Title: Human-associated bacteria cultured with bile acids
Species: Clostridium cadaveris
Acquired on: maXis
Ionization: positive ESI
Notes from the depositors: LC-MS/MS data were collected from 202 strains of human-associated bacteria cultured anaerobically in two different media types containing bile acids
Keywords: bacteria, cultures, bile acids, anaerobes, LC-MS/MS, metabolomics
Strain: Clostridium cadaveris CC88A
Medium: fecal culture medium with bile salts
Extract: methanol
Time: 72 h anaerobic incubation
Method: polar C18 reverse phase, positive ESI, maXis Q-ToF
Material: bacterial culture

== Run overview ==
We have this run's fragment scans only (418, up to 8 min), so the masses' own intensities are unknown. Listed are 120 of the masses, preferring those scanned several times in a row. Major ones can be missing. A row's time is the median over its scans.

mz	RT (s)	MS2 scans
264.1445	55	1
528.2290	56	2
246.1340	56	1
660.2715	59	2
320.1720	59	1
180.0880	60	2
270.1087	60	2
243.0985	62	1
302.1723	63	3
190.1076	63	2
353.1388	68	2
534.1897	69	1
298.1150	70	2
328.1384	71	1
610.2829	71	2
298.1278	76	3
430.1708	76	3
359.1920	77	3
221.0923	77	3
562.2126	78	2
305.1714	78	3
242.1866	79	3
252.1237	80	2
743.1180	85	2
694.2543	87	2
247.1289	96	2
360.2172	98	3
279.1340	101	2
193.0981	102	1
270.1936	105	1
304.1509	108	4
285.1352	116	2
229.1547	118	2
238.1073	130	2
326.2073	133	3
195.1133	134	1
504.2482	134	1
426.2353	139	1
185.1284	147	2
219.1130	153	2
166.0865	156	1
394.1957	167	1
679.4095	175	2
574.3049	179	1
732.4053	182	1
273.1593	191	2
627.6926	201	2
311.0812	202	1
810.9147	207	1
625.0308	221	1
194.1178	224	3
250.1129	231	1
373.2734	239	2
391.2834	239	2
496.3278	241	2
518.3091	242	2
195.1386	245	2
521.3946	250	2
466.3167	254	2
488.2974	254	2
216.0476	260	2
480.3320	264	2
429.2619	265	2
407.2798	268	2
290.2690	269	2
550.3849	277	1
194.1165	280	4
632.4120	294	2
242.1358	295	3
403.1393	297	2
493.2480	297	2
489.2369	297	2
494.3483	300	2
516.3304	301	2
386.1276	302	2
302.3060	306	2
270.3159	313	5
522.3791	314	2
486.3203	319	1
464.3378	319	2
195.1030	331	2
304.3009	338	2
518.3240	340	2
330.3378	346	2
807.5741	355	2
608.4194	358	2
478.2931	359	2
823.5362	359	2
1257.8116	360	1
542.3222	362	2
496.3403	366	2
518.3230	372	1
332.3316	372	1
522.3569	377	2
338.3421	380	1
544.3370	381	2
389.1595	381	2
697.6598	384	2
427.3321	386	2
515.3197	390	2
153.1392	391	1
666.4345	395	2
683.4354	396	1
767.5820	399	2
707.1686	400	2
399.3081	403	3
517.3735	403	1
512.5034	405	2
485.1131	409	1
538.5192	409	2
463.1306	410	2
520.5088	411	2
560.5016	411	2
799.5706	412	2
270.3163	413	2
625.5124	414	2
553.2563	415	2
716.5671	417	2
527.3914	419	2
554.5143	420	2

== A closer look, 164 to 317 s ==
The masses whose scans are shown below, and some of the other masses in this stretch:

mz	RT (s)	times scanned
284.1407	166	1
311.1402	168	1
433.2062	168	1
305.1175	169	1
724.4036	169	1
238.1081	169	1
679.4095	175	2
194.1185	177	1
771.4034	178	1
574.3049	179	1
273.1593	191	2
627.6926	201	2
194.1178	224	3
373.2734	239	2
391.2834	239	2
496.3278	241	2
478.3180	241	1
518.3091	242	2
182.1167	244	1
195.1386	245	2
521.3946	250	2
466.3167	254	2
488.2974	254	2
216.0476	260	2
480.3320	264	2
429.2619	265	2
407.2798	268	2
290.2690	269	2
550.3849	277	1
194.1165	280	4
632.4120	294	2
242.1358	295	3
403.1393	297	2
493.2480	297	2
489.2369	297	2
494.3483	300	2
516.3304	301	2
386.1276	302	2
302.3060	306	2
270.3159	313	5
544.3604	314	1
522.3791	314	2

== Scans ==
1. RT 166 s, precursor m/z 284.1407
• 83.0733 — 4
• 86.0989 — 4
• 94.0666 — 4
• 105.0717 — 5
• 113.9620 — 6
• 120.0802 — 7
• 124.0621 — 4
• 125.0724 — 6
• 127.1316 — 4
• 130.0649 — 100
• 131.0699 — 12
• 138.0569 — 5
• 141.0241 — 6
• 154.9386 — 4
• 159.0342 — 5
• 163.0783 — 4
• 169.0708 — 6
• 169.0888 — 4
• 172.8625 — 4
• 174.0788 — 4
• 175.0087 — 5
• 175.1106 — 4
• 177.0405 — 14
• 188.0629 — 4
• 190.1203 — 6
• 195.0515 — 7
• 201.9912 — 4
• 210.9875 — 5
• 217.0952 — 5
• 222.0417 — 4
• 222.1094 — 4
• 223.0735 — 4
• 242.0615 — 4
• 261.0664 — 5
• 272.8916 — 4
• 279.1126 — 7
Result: [M+H]+ of C16H17N3O2; a weak lead is cyclo(L-Trp-L-Pro), O=C1NC(Cc2c[nH]c3ccccc23)C(=O)N2CCCC12 or something close to it. A better scan would help confirm this. Estimated probability 0.54.
Fragment ions:
130.0649 C9H8N+
120.0802 C8H10N+

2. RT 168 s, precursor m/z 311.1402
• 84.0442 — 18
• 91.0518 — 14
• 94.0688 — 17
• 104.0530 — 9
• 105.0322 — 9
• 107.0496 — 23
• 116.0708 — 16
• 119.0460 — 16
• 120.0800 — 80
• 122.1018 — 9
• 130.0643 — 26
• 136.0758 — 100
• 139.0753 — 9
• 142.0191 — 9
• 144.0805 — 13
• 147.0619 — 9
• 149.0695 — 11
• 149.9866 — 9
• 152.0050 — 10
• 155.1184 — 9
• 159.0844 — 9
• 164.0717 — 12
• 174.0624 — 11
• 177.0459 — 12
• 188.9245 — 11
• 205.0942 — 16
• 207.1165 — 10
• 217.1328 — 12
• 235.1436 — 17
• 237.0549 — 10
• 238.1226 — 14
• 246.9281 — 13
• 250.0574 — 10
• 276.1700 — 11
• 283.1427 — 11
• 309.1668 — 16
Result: Likely formula C18H18N2O3 ([M+H]+, ion C18H19N2O3+). A better scan would help confirm this. Estimated probability 0.73.
Fragment ions:
283.1427 C17H19N2O2+
238.1226 C16H16NO+
237.0549 C15H9O3+
207.1165 C16H15+
144.0805 C10H10N+
139.0753 C8H11O2+
136.0758 C8H10NO+
130.0643 C9H8N+
120.0800 C8H10N+
116.0708 C5H10NO2+
107.0496 C7H7O+
105.0322 C7H5O+
84.0442 C4H6NO+
Possible structures for C18H18N2O3 [M+H]+ (probability):
cyclo(L-Tyr-Phe), O=C1NC(Cc2ccc(O)cc2)C(=O)NC1Cc1ccccc1 0.16
not listed 0.84

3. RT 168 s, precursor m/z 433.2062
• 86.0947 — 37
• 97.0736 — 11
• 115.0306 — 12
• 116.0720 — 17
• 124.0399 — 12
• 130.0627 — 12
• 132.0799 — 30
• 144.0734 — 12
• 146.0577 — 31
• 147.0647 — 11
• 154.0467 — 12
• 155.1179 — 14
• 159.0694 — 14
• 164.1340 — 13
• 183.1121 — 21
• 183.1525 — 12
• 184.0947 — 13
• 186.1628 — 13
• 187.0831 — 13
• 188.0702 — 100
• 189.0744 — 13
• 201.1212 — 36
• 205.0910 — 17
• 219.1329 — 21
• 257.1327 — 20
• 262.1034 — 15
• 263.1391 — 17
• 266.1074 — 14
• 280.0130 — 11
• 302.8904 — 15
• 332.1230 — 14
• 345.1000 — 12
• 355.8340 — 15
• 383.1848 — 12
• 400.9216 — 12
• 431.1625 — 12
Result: Low-mass fragments fit 155.1179 C8H15N2O+, 132.0799 C9H10N+.

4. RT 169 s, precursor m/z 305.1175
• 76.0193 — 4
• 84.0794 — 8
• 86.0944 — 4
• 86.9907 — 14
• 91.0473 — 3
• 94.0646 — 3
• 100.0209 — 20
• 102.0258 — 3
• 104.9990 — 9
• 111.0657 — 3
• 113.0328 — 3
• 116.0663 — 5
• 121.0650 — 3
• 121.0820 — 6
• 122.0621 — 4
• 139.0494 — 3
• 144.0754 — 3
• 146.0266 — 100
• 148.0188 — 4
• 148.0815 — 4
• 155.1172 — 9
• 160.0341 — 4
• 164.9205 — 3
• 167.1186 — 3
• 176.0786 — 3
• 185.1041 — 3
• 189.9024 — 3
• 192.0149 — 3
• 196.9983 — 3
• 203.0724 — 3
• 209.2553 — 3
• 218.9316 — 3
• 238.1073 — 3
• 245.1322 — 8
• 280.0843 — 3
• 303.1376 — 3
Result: Tentative composition C12H21N2O5S+. Estimated probability 0.53. Likely class: Carboxylic acids and derivatives.
Fragment ions:
155.1172 C8H15N2O+
146.0266 C5H8NO2S+
100.0209 C4H6NS+

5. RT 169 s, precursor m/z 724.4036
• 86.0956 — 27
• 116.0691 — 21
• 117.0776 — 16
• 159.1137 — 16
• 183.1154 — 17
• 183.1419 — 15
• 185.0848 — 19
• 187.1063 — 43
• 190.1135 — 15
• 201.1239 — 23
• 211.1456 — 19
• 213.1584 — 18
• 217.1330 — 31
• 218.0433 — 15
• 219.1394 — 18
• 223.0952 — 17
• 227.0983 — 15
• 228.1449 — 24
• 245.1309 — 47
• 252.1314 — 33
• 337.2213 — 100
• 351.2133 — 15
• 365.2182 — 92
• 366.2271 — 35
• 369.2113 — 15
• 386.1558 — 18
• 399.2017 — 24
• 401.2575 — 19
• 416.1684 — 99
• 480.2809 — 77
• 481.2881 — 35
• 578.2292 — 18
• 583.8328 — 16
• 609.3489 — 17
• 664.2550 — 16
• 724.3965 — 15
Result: Tentative composition C37H54N7O8+. Estimated probability 0.53.
Fragment ions:
724.3965 precursor
480.2809 C23H38N5O6+
401.2575 C27H33N2O+
369.2113 C17H29N4O5+
365.2182 C18H29N4O4+
245.1309 C19H17+
228.1449 C9H18N5O2+
227.0983 C5H15N4O6+
223.0952 C12H15O4+
218.0433 C11H8NO4+
217.1330 C13H17N2O+
213.1584 C11H21N2O2+
187.1063 C8H15N2O3+
183.1154 C14H15+
86.0956 C5H12N+

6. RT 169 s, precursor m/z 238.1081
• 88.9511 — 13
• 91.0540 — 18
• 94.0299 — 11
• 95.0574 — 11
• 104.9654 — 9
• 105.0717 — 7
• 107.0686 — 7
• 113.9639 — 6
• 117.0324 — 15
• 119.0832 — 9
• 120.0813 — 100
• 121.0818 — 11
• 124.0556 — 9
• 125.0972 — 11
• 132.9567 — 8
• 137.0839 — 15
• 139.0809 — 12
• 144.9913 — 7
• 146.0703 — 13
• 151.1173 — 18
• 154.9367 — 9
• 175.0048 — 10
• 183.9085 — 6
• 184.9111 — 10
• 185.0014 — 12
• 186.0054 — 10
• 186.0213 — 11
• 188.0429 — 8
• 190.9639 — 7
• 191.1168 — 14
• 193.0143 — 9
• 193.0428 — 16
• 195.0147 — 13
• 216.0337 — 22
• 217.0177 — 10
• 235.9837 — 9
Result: Tentative composition C12H16NO4+.

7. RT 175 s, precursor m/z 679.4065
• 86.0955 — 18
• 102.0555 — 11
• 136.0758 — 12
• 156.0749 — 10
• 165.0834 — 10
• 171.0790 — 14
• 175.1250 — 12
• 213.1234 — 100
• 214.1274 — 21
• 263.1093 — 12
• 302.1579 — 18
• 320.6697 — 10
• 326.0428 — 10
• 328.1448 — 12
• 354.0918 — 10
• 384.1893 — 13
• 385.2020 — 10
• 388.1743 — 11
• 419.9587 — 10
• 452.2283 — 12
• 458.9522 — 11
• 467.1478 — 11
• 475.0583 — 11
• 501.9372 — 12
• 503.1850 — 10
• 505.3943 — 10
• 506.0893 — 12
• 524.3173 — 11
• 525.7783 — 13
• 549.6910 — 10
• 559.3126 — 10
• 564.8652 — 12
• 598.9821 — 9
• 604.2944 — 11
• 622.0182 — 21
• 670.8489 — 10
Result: Low-mass fragments fit 136.0758 C8H10NO+, 86.0955 C5H12N+.

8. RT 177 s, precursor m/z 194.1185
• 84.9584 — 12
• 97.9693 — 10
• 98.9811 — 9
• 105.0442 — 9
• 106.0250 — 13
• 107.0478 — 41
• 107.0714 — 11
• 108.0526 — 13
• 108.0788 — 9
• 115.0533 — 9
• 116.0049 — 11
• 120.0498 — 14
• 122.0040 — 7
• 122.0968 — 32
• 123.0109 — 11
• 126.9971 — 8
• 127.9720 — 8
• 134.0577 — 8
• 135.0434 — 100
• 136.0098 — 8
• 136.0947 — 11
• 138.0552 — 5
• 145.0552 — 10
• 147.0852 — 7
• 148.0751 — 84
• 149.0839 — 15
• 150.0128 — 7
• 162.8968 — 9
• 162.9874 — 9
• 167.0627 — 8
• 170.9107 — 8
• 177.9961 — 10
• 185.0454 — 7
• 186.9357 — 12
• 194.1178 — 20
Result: Tentative composition C11H16NO2+. Estimated probability 0.66.
Fragment ions:
194.1178 precursor
149.0839 C9H11NO+•
148.0751 C9H10NO+
138.0552 C7H8NO2+
135.0434 C8H7O2+
122.0968 C8H12N+
115.0533 C9H7+

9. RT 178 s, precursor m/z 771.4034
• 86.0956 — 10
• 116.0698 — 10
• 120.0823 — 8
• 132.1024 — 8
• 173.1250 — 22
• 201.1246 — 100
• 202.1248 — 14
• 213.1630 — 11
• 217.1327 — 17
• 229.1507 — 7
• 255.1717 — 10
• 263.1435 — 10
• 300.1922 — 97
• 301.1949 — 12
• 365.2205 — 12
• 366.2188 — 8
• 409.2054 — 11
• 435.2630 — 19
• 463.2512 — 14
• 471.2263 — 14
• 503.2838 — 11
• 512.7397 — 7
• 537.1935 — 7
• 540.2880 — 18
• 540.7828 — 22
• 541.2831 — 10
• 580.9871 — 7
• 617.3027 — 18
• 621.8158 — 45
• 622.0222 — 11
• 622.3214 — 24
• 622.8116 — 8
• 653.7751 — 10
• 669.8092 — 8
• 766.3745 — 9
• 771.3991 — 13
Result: Low-mass fragments fit 116.0698 C5H10NO2+, 86.0956 C5H12N+.

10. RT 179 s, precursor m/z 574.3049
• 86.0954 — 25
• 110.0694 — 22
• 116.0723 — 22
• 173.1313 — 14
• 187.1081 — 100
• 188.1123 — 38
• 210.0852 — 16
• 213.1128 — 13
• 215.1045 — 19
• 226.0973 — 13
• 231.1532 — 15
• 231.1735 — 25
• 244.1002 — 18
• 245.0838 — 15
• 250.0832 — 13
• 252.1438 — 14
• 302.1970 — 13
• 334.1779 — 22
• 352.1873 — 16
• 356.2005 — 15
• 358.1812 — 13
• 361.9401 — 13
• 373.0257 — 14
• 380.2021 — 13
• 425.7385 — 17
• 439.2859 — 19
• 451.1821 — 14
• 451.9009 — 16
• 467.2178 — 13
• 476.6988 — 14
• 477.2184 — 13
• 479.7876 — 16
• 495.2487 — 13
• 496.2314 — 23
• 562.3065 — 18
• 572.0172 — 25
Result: Low-mass fragments fit 173.1313 C13H17+.

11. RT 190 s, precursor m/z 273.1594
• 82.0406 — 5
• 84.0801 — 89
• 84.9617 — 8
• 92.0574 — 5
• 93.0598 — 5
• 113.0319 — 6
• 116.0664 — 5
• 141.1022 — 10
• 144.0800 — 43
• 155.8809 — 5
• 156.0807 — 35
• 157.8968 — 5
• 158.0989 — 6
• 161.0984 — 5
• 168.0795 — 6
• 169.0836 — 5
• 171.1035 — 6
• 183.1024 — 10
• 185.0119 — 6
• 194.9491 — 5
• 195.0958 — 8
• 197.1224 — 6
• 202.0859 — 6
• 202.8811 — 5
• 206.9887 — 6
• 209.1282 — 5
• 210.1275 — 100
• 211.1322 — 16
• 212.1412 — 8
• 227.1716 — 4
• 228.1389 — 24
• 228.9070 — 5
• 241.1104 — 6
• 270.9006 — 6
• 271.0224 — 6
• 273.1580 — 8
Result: Likely formula C16H20N2O2 ([M+H]+, ion C16H21N2O2+). Estimated probability 0.87.
Fragment ions:
273.1580 precursor
210.1275 C15H16N+
209.1282 C11H17N2O2+
202.0859 C12H12NO2+
168.0795 C12H10N+
156.0807 C11H10N+
144.0800 C10H10N+
141.1022 C7H13N2O+
84.0801 C5H10N+

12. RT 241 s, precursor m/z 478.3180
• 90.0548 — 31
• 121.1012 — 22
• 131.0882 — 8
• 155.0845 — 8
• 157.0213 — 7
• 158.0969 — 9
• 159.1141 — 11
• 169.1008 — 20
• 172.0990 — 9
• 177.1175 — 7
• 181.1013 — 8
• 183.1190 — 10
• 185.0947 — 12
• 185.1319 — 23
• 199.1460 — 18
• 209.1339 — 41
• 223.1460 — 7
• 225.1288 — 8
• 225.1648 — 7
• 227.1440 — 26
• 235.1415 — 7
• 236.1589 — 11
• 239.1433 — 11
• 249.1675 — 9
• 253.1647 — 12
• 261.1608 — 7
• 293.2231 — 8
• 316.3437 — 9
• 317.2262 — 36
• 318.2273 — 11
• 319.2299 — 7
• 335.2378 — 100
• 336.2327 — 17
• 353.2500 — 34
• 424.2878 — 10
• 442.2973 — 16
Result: Likely formula C27H43NO6 ([M+H]+, ion C27H44NO6+).

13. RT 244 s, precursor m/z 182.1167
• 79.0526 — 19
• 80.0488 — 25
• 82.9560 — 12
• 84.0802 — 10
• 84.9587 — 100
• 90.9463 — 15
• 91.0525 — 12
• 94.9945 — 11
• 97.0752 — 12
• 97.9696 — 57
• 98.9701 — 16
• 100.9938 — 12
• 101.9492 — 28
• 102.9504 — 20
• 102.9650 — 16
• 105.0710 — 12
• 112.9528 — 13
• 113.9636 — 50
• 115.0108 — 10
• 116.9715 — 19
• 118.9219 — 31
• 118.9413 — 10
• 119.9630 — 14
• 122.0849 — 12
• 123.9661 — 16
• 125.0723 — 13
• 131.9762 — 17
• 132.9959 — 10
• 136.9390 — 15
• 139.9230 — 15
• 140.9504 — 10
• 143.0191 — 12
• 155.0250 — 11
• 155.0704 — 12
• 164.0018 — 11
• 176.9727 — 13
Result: Neutral losses: C3H9NO2 to 91.0525. Low-mass fragments fit 84.0802 C5H10N+, 80.0488 C5H6N+.

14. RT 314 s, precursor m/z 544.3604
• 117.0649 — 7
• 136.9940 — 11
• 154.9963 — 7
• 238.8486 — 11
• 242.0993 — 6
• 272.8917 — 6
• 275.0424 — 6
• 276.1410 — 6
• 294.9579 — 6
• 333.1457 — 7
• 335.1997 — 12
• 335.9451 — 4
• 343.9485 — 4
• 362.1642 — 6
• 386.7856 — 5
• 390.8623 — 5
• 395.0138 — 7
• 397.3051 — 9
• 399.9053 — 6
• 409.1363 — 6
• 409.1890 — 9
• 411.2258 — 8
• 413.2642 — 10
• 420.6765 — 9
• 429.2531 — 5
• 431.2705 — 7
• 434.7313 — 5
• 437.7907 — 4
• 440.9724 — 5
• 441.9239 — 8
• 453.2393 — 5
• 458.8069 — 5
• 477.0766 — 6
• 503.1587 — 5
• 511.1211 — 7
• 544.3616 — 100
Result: Composition C30H51NNaO6+; not identified further. Another ion of the same compound would help confirm this.

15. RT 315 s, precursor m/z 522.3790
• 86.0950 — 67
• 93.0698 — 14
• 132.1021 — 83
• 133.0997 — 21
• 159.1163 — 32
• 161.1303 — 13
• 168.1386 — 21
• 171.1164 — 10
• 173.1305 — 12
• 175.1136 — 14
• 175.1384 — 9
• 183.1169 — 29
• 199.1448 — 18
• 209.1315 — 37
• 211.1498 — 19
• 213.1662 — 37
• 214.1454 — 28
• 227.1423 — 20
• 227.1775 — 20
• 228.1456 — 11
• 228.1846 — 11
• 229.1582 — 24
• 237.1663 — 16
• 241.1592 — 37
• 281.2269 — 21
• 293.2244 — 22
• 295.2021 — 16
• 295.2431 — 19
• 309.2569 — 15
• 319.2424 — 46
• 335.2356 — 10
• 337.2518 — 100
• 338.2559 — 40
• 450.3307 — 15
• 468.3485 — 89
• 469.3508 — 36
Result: Composition C30H52NO6+; not identified further. A better scan would help confirm this.

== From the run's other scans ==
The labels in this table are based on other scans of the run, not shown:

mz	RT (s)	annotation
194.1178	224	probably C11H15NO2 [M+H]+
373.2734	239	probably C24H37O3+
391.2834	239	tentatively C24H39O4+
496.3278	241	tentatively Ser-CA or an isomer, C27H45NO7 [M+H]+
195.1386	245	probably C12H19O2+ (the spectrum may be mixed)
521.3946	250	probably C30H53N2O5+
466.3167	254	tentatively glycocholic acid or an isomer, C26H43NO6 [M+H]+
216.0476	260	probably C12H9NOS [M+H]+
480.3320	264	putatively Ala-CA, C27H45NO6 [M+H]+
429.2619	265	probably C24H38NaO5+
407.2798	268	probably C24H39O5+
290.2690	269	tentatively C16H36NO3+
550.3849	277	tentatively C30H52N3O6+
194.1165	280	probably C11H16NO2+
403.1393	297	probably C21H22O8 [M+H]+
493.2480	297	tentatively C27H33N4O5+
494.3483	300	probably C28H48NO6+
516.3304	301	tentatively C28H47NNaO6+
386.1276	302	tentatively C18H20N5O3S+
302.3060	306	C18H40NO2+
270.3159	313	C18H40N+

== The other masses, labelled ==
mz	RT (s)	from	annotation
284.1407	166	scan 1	tentatively cyclo(L-Trp-L-Pro) or an isomer, C16H17N3O2 [M+H]+
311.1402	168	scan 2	probably C18H18N2O3 [M+H]+
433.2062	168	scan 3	not assigned
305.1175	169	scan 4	tentatively C12H21N2O5S+
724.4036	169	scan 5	tentatively C37H54N7O8+
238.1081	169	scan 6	tentatively C12H16NO4+
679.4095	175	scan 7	not assigned
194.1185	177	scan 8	tentatively C11H16NO2+
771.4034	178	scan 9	not assigned
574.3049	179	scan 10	not assigned
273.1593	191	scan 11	probably C16H20N2O2 [M+H]+
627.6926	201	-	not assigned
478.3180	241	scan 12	probably C27H43NO6 [M+H]+
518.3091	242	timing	probably [M+Na]+ of the molecule that gives 496.3278 (tentatively Ser-CA or an isomer)
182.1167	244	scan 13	not assigned
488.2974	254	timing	probably [M+Na]+ of the molecule that gives 466.3167 (tentatively glycocholic acid or an isomer)
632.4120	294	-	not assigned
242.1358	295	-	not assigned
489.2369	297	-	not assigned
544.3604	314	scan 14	probably C30H51NNaO6+
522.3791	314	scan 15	probably C30H52NO6+

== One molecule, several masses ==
- At 241 s, 2 masses probably come from one molecule, tentatively Ser-CA or an isomer (C27H45NO7): 496.3278 [M+H]+ and 518.3091 [M+Na]+.
- At 254 s, 2 masses probably come from one molecule, tentatively glycocholic acid or an isomer (C26H43NO6): 466.3167 [M+H]+ and 488.2974 [M+Na]+.